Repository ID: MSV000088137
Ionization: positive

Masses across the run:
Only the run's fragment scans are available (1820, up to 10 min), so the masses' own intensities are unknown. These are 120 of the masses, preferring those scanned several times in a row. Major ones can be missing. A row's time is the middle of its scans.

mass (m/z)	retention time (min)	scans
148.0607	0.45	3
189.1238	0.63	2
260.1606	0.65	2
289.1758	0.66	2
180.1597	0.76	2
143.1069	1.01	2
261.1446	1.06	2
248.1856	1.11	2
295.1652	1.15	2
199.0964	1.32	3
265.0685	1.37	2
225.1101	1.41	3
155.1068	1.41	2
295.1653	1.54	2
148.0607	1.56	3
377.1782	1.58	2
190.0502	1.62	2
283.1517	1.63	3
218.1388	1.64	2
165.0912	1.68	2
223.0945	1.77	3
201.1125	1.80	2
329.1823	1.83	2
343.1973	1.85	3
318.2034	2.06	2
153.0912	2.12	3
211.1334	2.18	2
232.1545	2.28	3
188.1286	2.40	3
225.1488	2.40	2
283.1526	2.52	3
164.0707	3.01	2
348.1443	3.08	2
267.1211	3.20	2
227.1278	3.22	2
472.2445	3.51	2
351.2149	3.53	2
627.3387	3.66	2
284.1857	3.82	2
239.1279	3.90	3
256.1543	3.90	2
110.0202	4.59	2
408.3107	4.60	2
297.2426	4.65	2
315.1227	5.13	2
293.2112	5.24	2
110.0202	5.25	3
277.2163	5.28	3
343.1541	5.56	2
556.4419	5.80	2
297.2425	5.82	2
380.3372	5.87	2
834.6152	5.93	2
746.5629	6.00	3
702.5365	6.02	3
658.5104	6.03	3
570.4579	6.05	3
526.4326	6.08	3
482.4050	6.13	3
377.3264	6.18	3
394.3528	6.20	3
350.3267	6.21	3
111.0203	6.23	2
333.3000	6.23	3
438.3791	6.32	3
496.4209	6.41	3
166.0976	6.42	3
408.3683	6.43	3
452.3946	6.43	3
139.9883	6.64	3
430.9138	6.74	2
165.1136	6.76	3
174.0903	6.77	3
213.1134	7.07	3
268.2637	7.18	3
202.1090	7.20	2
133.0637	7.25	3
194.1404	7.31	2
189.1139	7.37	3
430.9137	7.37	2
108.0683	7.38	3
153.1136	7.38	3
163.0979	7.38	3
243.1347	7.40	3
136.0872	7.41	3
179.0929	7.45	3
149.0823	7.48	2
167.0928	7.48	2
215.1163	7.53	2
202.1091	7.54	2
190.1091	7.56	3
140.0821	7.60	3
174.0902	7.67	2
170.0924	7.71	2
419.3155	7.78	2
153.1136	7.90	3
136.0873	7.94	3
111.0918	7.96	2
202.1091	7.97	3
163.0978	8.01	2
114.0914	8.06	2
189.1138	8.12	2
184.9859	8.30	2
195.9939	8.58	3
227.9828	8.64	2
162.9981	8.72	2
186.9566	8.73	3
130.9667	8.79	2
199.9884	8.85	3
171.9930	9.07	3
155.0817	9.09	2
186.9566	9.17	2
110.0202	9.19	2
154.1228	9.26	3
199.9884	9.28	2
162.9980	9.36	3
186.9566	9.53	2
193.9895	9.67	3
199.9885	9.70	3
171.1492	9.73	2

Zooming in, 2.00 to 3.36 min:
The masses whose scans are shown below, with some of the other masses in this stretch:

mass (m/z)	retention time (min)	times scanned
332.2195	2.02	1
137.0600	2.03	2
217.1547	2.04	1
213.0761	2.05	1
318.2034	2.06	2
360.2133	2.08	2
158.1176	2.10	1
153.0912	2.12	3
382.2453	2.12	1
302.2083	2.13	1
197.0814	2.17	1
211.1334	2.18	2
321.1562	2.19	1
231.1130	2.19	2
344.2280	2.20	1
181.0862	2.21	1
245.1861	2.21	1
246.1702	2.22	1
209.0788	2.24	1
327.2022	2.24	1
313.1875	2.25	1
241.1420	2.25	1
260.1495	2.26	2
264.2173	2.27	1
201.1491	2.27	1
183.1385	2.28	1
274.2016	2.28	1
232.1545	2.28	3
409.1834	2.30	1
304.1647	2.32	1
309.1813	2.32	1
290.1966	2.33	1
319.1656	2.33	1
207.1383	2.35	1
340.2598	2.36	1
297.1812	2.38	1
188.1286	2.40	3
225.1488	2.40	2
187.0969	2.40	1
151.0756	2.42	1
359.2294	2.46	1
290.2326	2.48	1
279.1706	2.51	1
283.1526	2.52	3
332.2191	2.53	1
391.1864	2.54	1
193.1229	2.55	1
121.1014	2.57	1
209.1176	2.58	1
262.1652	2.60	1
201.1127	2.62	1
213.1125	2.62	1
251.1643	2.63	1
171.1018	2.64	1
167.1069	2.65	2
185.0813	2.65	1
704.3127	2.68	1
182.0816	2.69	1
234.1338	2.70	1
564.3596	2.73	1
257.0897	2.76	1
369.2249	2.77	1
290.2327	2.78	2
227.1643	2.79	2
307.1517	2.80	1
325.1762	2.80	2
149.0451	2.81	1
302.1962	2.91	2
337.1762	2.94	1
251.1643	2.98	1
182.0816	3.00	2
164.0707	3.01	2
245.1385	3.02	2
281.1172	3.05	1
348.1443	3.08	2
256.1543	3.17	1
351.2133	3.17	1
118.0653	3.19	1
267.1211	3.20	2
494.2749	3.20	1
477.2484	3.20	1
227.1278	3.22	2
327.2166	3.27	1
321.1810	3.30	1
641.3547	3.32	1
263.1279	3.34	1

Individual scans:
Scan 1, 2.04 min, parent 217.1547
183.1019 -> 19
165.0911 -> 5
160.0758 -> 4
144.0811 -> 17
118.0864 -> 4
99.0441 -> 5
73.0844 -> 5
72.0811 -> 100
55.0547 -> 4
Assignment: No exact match. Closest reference: ValylIsoleucine, CCC(C)C(NC(=O)C(N)C(C)C)C(=O)O ([M+H]+ 231.1703), shifted by -14.0157 (-CH2). Likely C10H20N2O3, observed as [M+H]+. The link is tentative.
Assigned peaks:
  55.0547 = C4H7+
  72.0811 = C4H10N+
  118.0864 = C5H12NO2+ (loss of C5H9NO)

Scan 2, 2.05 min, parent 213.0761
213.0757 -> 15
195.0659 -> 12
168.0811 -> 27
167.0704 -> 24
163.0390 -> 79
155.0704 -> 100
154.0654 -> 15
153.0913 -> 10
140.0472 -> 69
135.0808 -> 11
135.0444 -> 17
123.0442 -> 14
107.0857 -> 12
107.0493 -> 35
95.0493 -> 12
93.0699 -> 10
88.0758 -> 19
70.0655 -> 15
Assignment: Level 4: C10H12O5 | [M+H]+.
Assigned peaks:
  93.0699 = C7H9+
  95.0493 = C6H7O+
  107.0493 = C7H7O+
  107.0857 = C8H11+
  123.0442 = C7H7O2+ (loss of C3H6O3)
  135.0444 = C8H7O2+ (loss of C2H6O3)
  135.0808 = C9H11O+ (loss of CH2O4)
  140.0472 = C7H8O3+•
  155.0704 = C8H11O3+ (loss of C2H2O2)
  163.0390 = C9H7O3+
  167.0704 = C9H11O3+ (loss of CH2O2)
  195.0659 = C10H11O4+ (loss of H2O)
  213.0757 = C10H13O5+ precursor

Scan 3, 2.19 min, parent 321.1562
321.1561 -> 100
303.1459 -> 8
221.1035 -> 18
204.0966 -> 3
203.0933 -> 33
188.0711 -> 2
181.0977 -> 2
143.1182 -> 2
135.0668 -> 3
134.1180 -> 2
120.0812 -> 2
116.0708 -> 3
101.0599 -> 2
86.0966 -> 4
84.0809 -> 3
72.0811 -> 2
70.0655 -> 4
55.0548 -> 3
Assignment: Formula C15H20N4O4 ([M+H]+), rings plus double bonds: 8. No structure assigned.
Assigned peaks:
  55.0548 = C4H7+
  70.0655 = C4H8N+
  72.0811 = C4H10N+
  84.0809 = C5H10N+
  86.0966 = C5H12N+
  101.0599 = C5H9O2+
  116.0708 = C5H10NO2+
  120.0812 = C8H10N+
  134.1180 = C6H16NO2+
  135.0668 = C6H7N4+
  143.1182 = C7H15N2O+
  181.0977 = C9H13N2O2+
  188.0711 = C11H10NO2+
  203.0933 = C10H11N4O+
  221.1035 = C10H13N4O2+
  303.1459 = C15H19N4O3+ (loss of H2O)
  321.1561 = C15H21N4O4+ precursor

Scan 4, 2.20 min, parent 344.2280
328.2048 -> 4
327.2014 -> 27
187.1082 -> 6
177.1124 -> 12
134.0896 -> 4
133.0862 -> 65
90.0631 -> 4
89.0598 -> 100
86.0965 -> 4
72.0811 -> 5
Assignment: Best structure, with high confidence: heptaethylene glycol, OCCOCCOCCOCCOCCOCCOCCO (C14H30O8, [M+NH4]+). Estimated probability 0.95.
Assigned peaks:
  89.0598 = C4H9O2+
  133.0862 = C6H13O3+
  177.1124 = C8H17O4+
  327.2014 = C14H31O8+ (loss of NH3)
Possible structures for C14H30O8 [M+NH4]+ (probability):
  heptaethylene glycol, OCCOCCOCCOCCOCCOCCOCCO: 0.95
  other: 0.05

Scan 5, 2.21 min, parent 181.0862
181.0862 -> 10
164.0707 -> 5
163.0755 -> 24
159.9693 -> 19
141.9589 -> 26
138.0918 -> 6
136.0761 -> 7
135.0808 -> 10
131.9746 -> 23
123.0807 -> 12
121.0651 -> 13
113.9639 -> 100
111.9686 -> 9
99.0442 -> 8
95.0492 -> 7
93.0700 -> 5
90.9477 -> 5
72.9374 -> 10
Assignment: Best ion formula, uncertain: C10H13O3+. Some main peaks are unassigned, so the spectrum may be mixed.

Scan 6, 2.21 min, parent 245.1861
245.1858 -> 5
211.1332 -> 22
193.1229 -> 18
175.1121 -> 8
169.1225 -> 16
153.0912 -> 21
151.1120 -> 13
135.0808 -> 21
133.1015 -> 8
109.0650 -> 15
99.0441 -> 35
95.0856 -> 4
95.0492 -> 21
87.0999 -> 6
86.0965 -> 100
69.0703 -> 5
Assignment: Ion C12H25N2O3+, likely [M+H]+ of C12H24N2O3; structure open. Estimated probability 0.99.
Assigned peaks:
  69.0703 = C5H9+
  86.0965 = C5H12N+
  95.0492 = C6H7O+
  95.0856 = C7H11+
  99.0441 = C5H7O2+
  109.0650 = C7H9O+
  133.1015 = C10H13+
  135.0808 = C9H11O+
  151.1120 = C10H15O+
  153.0912 = C9H13O2+
  169.1225 = C10H17O2+ (loss of C2H8N2O)
  245.1858 = C12H25N2O3+ precursor
Possible structures for C12H24N2O3 [M+H]+ (probability):
  H-Leu-Ile-OH, CCC(C)C(NC(=O)C(N)CC(C)C)C(=O)O: 0.06
  Leucylleucine, CC(C)CC(N)C(=O)NC(CC(C)C)C(=O)O: 0.05
  other: 0.89

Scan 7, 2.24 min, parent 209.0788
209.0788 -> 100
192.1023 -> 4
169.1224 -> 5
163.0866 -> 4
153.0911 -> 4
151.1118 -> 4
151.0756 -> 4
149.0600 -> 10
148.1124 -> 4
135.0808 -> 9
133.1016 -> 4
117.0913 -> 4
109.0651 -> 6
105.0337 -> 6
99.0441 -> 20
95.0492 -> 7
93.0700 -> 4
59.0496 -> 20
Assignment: By mass alone: 153.0911 C9H13O2+, 117.0913 C6H13O2+, 109.0651 C7H9O+, 99.0441 C5H7O2+, 95.0492 C6H7O+, 93.0700 C7H9+, 59.0496 C3H7O+. Formula: undetermined. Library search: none.

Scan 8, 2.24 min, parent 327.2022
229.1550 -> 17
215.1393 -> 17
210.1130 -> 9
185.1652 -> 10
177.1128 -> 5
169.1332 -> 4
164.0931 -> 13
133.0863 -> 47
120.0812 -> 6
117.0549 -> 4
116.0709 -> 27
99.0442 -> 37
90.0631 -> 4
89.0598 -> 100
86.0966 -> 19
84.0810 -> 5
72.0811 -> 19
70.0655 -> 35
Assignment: Elutes with scan 4, and together they fit one molecule, C14H30O8, as [M+NH4]+ there and [M+H]+ here. Without that clue: By mass alone: 164.0931 C7H10N5+, 133.0863 C6H13O3+, 120.0812 C8H10N+, 116.0709 C5H10NO2+, 99.0442 C5H7O2+, 89.0598 C4H9O2+, 86.0966 C5H12N+, 84.0810 C5H10N+, 72.0811 C4H10N+, 70.0655 C4H8N+. Formula: undetermined. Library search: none.

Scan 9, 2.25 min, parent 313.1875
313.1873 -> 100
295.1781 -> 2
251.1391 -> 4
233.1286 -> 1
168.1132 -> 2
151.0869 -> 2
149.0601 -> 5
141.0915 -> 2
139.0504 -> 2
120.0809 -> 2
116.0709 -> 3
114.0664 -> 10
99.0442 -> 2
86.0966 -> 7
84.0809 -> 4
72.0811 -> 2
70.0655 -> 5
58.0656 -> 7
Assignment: Best ion formula, uncertain: C14H25N4O4+. Estimated probability 0.55.
Assigned peaks:
  58.0656 = C3H8N+
  70.0655 = C4H8N+
  72.0811 = C4H10N+
  84.0809 = C5H10N+
  86.0966 = C5H12N+
  99.0442 = C5H7O2+
  114.0664 = C4H8N3O+
  120.0809 = C8H10N+
  139.0504 = C6H7N2O2+
  141.0915 = C8H13O2+
  149.0601 = C9H9O2+
  151.0869 = C8H11N2O+
  168.1132 = C8H14N3O+
  233.1286 = C13H17N2O2+
  251.1391 = C13H19N2O3+ (loss of CH6N2O)
  313.1873 = C14H25N4O4+ precursor

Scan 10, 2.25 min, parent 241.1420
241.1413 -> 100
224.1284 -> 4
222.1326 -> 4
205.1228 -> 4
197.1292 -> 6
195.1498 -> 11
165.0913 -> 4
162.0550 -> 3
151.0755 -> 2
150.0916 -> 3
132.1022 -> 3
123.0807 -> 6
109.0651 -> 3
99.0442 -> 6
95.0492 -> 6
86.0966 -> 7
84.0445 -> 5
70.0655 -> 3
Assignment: By mass alone: 165.0913 C10H13O2+, 151.0755 C9H11O2+, 132.1022 C6H14NO2+, 123.0807 C8H11O+, 109.0651 C7H9O+, 99.0442 C5H7O2+, 95.0492 C6H7O+, 86.0966 C5H12N+, 70.0655 C4H8N+. Formula: undetermined. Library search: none.

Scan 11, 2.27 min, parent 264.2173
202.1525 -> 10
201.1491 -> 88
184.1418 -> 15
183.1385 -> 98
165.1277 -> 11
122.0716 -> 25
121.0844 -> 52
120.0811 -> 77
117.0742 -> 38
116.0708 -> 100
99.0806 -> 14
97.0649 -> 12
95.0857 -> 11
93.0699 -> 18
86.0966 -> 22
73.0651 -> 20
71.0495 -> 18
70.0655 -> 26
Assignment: Best ion formula, uncertain: C13H30NO4+. Estimated probability 0.81.
Assigned peaks:
  71.0495 = C4H7O+
  73.0651 = C4H9O+
  93.0699 = C7H9+
  95.0857 = C7H11+
  97.0649 = C6H9O+
  99.0806 = C6H11O+
  165.1277 = C11H17O+
  183.1385 = C11H19O2+
  201.1491 = C11H21O3+

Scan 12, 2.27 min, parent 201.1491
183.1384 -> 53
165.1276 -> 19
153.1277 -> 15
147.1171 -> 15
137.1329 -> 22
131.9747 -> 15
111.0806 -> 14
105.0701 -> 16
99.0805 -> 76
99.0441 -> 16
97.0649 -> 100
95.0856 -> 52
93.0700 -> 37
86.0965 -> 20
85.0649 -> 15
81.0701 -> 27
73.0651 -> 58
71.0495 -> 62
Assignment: Mass differences fit H2O to 183.1384, 2 H2O to 165.1276, 3 H2O to 147.1171, CH2O2 + H2O to 137.1329. By mass alone: 153.1277 C10H17O+, 137.1329 C10H17+, 111.0806 C7H11O+, 99.0805 C6H11O+, 99.0441 C5H7O2+, 97.0649 C6H9O+, 95.0856 C7H11+, 85.0649 C5H9O+, 81.0701 C6H9+, 73.0651 C4H9O+, 71.0495 C4H7O+. Formula: undetermined. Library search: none.

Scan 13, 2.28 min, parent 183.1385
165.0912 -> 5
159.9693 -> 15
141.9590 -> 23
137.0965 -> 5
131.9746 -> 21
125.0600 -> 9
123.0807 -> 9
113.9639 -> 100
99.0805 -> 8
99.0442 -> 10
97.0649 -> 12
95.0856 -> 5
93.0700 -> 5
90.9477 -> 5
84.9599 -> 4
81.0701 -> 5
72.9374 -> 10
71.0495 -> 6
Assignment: Ion formula C11H19O2+; adduct and structure open. A better scan would help confirm this. Some main peaks are unassigned, so the spectrum may be mixed.

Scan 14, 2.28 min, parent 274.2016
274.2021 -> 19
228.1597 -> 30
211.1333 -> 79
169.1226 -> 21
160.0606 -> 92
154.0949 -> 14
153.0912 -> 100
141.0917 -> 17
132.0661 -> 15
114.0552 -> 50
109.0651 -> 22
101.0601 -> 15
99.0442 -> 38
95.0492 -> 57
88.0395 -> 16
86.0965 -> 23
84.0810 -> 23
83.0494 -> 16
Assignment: Best ion formula, uncertain: C14H28NO4+. A better scan would help confirm this. Estimated probability 0.88.
Assigned peaks:
  83.0494 = C5H7O+
  84.0810 = C5H10N+
  86.0965 = C5H12N+
  88.0395 = C3H6NO2+
  95.0492 = C6H7O+
  99.0442 = C5H7O2+
  101.0601 = C5H9O2+
  109.0651 = C7H9O+
  114.0552 = C5H8NO2+
  132.0661 = C5H10NO3+
  141.0917 = C8H13O2+
  160.0606 = C6H10NO4+
  169.1226 = C10H17O2+
  211.1333 = C12H19O3+
  228.1597 = C12H22NO3+ (loss of C2H6O)
  274.2021 = C14H28NO4+ precursor

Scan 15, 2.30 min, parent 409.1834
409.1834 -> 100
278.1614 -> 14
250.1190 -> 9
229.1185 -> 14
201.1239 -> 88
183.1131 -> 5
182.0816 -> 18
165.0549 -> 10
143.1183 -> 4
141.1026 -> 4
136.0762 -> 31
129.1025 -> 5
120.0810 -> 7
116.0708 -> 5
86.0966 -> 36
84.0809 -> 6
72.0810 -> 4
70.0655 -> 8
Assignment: By mass alone: 141.1026 C7H13N2O+, 136.0762 C8H10NO+, 129.1025 C6H13N2O+, 120.0810 C8H10N+, 116.0708 C5H10NO2+, 86.0966 C5H12N+, 84.0809 C5H10N+, 70.0655 C4H8N+. Ranked ion formulas (unconfirmed): C17H25N6O6+ 0.37. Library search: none.

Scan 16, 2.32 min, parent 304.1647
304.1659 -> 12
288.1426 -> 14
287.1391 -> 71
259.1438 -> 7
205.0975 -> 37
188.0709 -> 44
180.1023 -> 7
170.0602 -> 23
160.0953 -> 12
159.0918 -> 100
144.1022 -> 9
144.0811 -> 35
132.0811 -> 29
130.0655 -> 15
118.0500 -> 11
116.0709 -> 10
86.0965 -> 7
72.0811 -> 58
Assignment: Likely Val-trp, CC(C)C(N)C(=O)NC(Cc1c[nH]c2ccccc12)C(=O)O or a close isomer (C16H21N3O3, [M+H]+). Estimated probability 0.72.
Assigned peaks:
  72.0811 = C4H10N+
  86.0965 = C5H12N+
  116.0709 = C5H10NO2+
  118.0500 = C4H8NO3+
  130.0655 = C9H8N+
  132.0811 = C9H10N+
  144.0811 = C10H10N+
  144.1022 = C7H14NO2+
  159.0918 = C10H11N2+
  170.0602 = C11H8NO+
  180.1023 = C10H14NO2+
  188.0709 = C11H10NO2+
  205.0975 = C11H13N2O2+ (loss of C5H9NO)
  259.1438 = C15H19N2O2+ (loss of CH3NO)
  287.1391 = C16H19N2O3+ (loss of NH3)
  304.1659 = C16H22N3O3+ precursor

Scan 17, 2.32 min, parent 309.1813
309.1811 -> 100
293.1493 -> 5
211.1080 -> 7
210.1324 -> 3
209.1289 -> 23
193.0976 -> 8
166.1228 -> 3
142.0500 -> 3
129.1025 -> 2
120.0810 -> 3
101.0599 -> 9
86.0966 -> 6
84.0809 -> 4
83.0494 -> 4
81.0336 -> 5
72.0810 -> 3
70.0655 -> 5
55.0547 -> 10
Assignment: Ion C16H25N2O4+, likely [M+H]+ of C16H24N2O4; structure open. A better scan would help confirm this. Estimated probability 0.78.
Assigned peaks:
  55.0547 = C4H7+
  70.0655 = C4H8N+
  72.0810 = C4H10N+
  81.0336 = C5H5O+
  83.0494 = C5H7O+
  84.0809 = C5H10N+
  86.0966 = C5H12N+
  101.0599 = C5H9O2+
  120.0810 = C8H10N+
  129.1025 = C6H13N2O+
  142.0500 = C6H8NO3+
  166.1228 = C10H16NO+
  193.0976 = C10H13N2O2+
  209.1289 = C11H17N2O2+
  211.1080 = C10H15N2O3+ (loss of C6H10O)
  293.1493 = C15H21N2O4+ (loss of CH4)
  309.1811 = C16H25N2O4+ precursor

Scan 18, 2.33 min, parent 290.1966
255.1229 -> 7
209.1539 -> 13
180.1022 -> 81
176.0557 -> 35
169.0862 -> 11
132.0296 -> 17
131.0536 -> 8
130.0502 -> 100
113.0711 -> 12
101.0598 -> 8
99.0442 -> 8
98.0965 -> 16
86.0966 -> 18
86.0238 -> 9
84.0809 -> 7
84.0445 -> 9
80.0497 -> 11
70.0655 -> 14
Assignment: Best ion formula, uncertain: C14H28NO5+. A better scan would help confirm this. Estimated probability 0.69.
Assigned peaks:
  70.0655 = C4H8N+
  80.0497 = C5H6N+
  84.0445 = C4H6NO+
  84.0809 = C5H10N+
  86.0238 = C3H4NO2+
  86.0966 = C5H12N+
  98.0965 = C6H12N+
  99.0442 = C5H7O2+
  101.0598 = C5H9O2+
  130.0502 = C5H8NO3+
  132.0296 = C4H6NO4+
  176.0557 = C6H10NO5+
  209.1539 = C13H21O2+

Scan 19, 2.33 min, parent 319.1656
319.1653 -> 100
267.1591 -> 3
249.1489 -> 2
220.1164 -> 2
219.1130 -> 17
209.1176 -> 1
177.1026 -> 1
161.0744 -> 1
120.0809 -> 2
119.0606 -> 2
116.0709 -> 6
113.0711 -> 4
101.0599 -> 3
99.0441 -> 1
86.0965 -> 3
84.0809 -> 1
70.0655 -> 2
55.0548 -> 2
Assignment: Ion C17H23N2O4+, likely [M+H]+ of C17H22N2O4; structure open. A better scan would help confirm this. Estimated probability 0.74.
Assigned peaks:
  55.0548 = C4H7+
  70.0655 = C4H8N+
  84.0809 = C5H10N+
  86.0965 = C5H12N+
  99.0441 = C5H7O2+
  101.0599 = C5H9O2+
  113.0711 = C5H9N2O+
  116.0709 = C5H10NO2+
  119.0606 = C7H7N2+
  120.0809 = C8H10N+
  177.1026 = C10H13N2O+
  209.1176 = C12H17O3+
  219.1130 = C12H15N2O2+
  249.1489 = C15H21O3+ (loss of C2H2N2O)
  319.1653 = C17H23N2O4+ precursor

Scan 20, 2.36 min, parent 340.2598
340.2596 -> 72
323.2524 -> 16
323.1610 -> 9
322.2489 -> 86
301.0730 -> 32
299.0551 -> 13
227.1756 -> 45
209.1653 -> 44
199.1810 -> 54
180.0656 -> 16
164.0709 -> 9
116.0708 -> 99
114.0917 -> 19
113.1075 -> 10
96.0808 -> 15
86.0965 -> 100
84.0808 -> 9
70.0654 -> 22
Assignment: Best ion formula, uncertain: C18H34N3O3+. Estimated probability 0.87.
Assigned peaks:
  70.0654 = C4H8N+
  84.0808 = C5H10N+
  86.0965 = C5H12N+
  96.0808 = C6H10N+
  113.1075 = C6H13N2+
  114.0917 = C6H12NO+
  116.0708 = C5H10NO2+
  164.0709 = C9H10NO2+
  180.0656 = C9H10NO3+
  199.1810 = C11H23N2O+
  209.1653 = C12H21N2O+
  227.1756 = C12H23N2O2+
  322.2489 = C18H32N3O2+ (loss of H2O)
  340.2596 = C18H34N3O3+ precursor
Possible structures for C18H33N3O3 [M+H]+ (probability):
  O=C1CCCCCNC(=O)CCCCCNC(=O)CCCCCN1: 0.38
  other: 0.62

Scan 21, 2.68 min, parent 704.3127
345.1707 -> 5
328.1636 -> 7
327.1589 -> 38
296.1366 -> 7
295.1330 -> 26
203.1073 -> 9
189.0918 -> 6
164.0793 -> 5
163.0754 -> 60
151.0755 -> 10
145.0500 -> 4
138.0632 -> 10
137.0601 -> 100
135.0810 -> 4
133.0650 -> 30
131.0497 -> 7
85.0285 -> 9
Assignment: Ion C32H50NO16+, likely [M+NH4]+ of C32H46O16; structure open. Estimated probability 0.97.
Assigned peaks:
  85.0285 = C4H5O2+
  131.0497 = C9H7O+
  133.0650 = C9H9O+
  135.0810 = C9H11O+
  137.0601 = C8H9O2+
  145.0500 = C6H9O4+
  151.0755 = C9H11O2+
  163.0754 = C10H11O2+
  189.0918 = C12H13O2+
  203.1073 = C13H15O2+
  295.1330 = C19H19O3+
  327.1589 = C20H23O4+
  345.1707 = C20H25O5+

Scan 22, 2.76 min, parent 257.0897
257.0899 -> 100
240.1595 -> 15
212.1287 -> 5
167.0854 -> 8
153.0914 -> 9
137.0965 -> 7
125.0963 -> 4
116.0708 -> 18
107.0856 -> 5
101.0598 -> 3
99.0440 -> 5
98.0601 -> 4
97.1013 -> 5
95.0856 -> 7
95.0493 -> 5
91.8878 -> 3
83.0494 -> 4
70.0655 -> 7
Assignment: Ion formula C12H14N2NaO3+; adduct and structure open. Another ion of the same compound would help confirm this. Estimated probability 0.96.
Assigned peaks:
  70.0655 = C4H8N+
  83.0494 = C5H7O+
  95.0493 = C6H7O+
  95.0856 = C7H11+
  98.0601 = C5H8NO+
  99.0440 = C5H7O2+
  101.0598 = C5H9O2+
  107.0856 = C8H11+
  116.0708 = C5H10NO2+
  125.0963 = C8H13O+
  137.0965 = C9H13O+
  153.0914 = C9H13O2+
  257.0899 = C12H14N2NaO3+ precursor

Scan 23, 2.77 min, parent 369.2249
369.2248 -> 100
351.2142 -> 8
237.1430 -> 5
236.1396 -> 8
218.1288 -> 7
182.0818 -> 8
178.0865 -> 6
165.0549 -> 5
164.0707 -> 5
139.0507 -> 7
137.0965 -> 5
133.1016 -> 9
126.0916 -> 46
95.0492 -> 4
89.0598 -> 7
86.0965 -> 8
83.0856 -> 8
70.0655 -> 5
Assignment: Mass differences fit H2O to 351.2142. Ranked ion formulas (unconfirmed): C16H29N6O4+ 0.79. Top candidate: [M+H]+ of C16H28N6O4. Under C16H29N6O4+: fragment formulas: 351.2142 C16H27N6O3+, 236.1396 C12H18N3O2+, 218.1288 C12H16N3O+, 182.0818 C9H12NO3+, 178.0865 C10H12NO2+, 165.0549 C9H9O3+, 164.0707 C9H10NO2+, 139.0507 C6H7N2O2+, 137.0965 C9H13O+, 133.1016 C10H13+, 126.0916 C7H12NO+, 95.0492 C6H7O+, 86.0965 C5H12N+, 83.0856 C6H11+, 70.0655 C4H8N+. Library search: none.

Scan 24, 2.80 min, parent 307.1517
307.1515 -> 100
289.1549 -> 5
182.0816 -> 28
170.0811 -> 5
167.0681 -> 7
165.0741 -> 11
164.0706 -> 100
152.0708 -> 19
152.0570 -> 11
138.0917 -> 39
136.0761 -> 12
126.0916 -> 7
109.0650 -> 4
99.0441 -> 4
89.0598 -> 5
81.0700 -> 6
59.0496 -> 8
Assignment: Ion formula C15H24NaO5+; adduct and structure open. A better scan would help confirm this. Some main peaks are unassigned, so the spectrum may be mixed.

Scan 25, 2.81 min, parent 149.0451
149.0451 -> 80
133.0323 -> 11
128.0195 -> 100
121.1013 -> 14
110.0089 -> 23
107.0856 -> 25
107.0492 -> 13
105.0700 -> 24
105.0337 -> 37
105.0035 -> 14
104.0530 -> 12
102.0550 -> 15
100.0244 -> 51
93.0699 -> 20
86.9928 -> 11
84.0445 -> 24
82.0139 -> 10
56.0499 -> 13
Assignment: By mass alone: 84.0445 C4H6NO+, 56.0499 C3H6N+. Formula: undetermined. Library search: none.

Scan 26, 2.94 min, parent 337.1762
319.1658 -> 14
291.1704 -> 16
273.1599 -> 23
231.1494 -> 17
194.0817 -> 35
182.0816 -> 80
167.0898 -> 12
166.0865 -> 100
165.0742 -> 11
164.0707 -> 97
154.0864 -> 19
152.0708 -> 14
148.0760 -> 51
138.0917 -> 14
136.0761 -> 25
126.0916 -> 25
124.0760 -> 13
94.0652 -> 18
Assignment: Ion C17H25N2O5+, likely [M+H]+ of C17H24N2O5; structure open. Estimated probability 0.81.
Assigned peaks:
  94.0652 = C6H8N+
  124.0760 = C7H10NO+
  126.0916 = C7H12NO+
  136.0761 = C8H10NO+
  138.0917 = C8H12NO+
  148.0760 = C9H10NO+
  152.0708 = C8H10NO2+
  154.0864 = C8H12NO2+
  164.0707 = C9H10NO2+
  166.0865 = C9H12NO2+
  182.0816 = C9H12NO3+
  194.0817 = C10H12NO3+
  231.1494 = C14H19N2O+
  273.1599 = C16H21N2O2+ (loss of CH2O2 + H2O)
  291.1704 = C16H23N2O3+ (loss of CH2O2)
  319.1658 = C17H23N2O4+ (loss of H2O)

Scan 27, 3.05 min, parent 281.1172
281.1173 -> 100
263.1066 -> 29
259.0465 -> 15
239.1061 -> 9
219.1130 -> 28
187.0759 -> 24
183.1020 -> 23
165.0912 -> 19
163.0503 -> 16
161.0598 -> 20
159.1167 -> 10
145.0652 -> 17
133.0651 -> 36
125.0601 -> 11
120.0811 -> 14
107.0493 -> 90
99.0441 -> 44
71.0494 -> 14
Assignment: Precursor ion composition C18H17O3+; no structure assigned.
Assigned peaks:
  71.0494 = C4H7O+
  99.0441 = C5H7O2+
  107.0493 = C7H7O+
  125.0601 = C7H9O2+
  133.0651 = C9H9O+
  145.0652 = C10H9O+
  161.0598 = C10H9O2+
  165.0912 = C10H13O2+
  187.0759 = C12H11O2+ (loss of C6H6O)
  239.1061 = C16H15O2+ (loss of C2H2O)
  263.1066 = C18H15O2+ (loss of H2O)
  281.1173 = C18H17O3+ precursor

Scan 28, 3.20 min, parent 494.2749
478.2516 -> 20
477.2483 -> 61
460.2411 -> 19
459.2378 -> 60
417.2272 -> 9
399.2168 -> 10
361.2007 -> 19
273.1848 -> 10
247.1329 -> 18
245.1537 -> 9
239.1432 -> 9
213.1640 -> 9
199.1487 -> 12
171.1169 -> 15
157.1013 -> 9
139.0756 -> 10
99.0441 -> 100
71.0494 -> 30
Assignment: Ion C26H40NO8+, likely [M+NH4]+ of C26H36O8; structure open. Estimated probability 0.99.
Assigned peaks:
  71.0494 = C4H7O+
  99.0441 = C5H7O2+
  139.0756 = C8H11O2+
  157.1013 = C12H13+
  171.1169 = C13H15+
  199.1487 = C15H19+
  213.1640 = C16H21+
  239.1432 = C17H19O+
  245.1537 = C16H21O2+
  247.1329 = C15H19O3+
  273.1848 = C18H25O2+
  361.2007 = C21H29O5+
  399.2168 = C24H31O5+
  417.2272 = C24H33O6+ (loss of C2H7NO2)
  459.2378 = C26H35O7+ (loss of H2O + NH3)
  477.2483 = C26H37O8+ (loss of NH3)

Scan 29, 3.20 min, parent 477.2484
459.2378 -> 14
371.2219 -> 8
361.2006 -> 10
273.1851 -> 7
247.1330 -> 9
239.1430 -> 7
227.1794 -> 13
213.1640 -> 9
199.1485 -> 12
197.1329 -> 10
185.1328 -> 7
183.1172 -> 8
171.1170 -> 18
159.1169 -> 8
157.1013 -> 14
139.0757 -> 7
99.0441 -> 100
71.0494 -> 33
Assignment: Comes out with scan 28, and the two masses fit one molecule, C26H36O8, as [M+NH4]+ there and [M+H]+ here. The ion is then C26H37O8+.
Assigned peaks:
  71.0494 = C4H7O+
  99.0441 = C5H7O2+
  139.0757 = C8H11O2+
  157.1013 = C12H13+
  159.1169 = C12H15+
  171.1170 = C13H15+
  183.1172 = C14H15+
  185.1328 = C14H17+
  197.1329 = C15H17+
  199.1485 = C15H19+
  213.1640 = C16H21+
  227.1794 = C17H23+
  239.1430 = C17H19O+
  247.1330 = C15H19O3+
  273.1851 = C18H25O2+
  361.2006 = C21H29O5+
  371.2219 = C23H31O4+
  459.2378 = C26H35O7+ (loss of H2O)

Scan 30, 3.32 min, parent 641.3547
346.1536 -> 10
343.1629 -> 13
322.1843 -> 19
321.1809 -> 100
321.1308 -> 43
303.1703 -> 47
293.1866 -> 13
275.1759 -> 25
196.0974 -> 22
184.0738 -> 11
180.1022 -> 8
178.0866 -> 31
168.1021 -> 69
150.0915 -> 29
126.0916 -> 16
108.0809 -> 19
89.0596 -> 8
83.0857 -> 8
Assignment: Best ion formula, uncertain: C34H49N4O8+. Another ion of the same compound would help confirm this. Estimated probability 0.87.
Assigned peaks:
  83.0857 = C6H11+
  108.0809 = C7H10N+
  126.0916 = C7H12NO+
  150.0915 = C9H12NO+
  168.1021 = C9H14NO2+
  178.0866 = C10H12NO2+
  180.1022 = C10H14NO2+
  196.0974 = C10H14NO3+
  275.1759 = C16H23N2O2+
  293.1866 = C16H25N2O3+
  303.1703 = C17H23N2O3+
  321.1809 = C17H25N2O4+
  343.1629 = C16H25NO7+•

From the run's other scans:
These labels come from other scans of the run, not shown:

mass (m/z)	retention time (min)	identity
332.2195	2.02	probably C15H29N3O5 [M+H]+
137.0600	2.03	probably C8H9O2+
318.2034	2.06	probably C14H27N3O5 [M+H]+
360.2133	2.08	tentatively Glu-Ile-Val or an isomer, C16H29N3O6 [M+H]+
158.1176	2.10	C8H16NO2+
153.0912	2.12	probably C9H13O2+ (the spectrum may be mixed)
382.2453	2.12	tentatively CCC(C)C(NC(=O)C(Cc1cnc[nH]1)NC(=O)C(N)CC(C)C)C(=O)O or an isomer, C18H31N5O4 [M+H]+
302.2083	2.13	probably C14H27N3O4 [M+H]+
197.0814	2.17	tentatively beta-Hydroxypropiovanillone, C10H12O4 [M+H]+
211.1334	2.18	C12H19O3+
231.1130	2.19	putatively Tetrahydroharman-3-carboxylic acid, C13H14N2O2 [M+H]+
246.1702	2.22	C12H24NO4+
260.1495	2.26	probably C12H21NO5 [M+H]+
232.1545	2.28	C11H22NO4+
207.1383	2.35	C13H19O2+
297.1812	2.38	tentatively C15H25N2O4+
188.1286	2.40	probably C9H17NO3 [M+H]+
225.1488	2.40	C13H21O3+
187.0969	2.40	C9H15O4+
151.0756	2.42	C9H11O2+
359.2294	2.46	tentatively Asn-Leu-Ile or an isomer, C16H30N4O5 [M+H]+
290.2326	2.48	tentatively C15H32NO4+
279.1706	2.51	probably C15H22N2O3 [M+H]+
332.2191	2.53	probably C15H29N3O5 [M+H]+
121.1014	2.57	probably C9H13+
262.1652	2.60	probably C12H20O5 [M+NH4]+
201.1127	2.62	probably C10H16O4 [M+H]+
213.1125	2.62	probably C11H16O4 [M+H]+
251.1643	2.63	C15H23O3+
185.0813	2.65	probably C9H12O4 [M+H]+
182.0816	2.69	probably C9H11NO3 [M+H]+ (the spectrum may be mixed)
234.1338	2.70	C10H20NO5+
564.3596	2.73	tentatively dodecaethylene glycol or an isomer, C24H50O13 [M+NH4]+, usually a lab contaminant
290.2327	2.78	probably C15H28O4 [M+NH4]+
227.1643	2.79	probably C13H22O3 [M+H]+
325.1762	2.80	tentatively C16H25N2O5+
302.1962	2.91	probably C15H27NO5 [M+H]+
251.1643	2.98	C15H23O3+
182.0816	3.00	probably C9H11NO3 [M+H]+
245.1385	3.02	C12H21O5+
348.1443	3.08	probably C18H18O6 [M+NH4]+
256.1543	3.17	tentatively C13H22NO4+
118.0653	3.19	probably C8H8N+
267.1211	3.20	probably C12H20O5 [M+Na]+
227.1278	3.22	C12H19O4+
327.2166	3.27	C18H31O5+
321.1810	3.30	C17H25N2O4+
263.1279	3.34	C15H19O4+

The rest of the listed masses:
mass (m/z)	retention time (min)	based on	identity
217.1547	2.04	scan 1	probably C10H20N2O3 [M+H]+
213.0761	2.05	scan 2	probably C10H12O5 [M+H]+
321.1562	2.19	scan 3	probably C15H20N4O4 [M+H]+
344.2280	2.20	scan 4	heptaethylene glycol, C14H30O8 [M+NH4]+, usually a lab contaminant
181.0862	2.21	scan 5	tentatively C10H13O3+ (the spectrum may be mixed)
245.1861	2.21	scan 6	probably C12H24N2O3 [M+H]+
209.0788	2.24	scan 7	no label
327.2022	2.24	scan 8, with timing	probably [M+H]+ of the molecule that gives 344.2280 (heptaethylene glycol), usually a lab contaminant
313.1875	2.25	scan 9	tentatively C14H25N4O4+
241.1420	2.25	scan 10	no label
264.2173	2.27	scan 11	tentatively C13H30NO4+
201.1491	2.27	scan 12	no label
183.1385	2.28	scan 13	probably C11H19O2+ (the spectrum may be mixed)
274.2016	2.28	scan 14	tentatively C14H28NO4+
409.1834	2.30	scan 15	no label
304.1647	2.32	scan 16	likely Val-trp or an isomer, C16H21N3O3 [M+H]+
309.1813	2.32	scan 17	probably C16H24N2O4 [M+H]+
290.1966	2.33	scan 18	tentatively C14H28NO5+
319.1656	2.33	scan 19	probably C17H22N2O4 [M+H]+
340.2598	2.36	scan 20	tentatively C18H34N3O3+
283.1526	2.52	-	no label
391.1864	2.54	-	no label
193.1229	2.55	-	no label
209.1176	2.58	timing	probably [M+H-2H2O]+ of the molecule that gives 262.1652 (C12H20O5)
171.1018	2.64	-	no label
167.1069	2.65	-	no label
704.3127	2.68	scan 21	probably C32H46O16 [M+NH4]+
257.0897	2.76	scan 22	probably C12H14N2NaO3+
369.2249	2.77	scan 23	no label
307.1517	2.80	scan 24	probably C15H24NaO5+ (the spectrum may be mixed)
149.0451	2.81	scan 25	no label
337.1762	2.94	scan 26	probably C17H24N2O5 [M+H]+
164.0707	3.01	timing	probably [M+H-H2O]+ of the molecule that gives 182.0816 (C9H11NO3)
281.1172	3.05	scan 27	C18H17O3+
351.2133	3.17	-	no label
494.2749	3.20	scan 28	probably C26H36O8 [M+NH4]+
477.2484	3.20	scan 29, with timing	probably [M+H]+ of the molecule that gives 494.2749 (C26H36O8)
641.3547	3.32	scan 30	tentatively C34H49N4O8+

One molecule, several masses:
- At 2.20 min, 2 masses probably come from one molecule, heptaethylene glycol (C14H30O8), usually a lab contaminant: 344.2280 [M+NH4]+ and 327.2022 [M+H]+.
- At 2.60 min, 2 masses probably come from one molecule, C12H20O5: 262.1652 [M+NH4]+ and 209.1176 [M+H-2H2O]+.
- At 3.00 min, 2 masses probably come from one molecule, C9H11NO3: 182.0816 [M+H]+ and 164.0707 [M+H-H2O]+.
- At 3.20 min, 2 masses probably come from one molecule, C26H36O8: 494.2749 [M+NH4]+ and 477.2484 [M+H]+.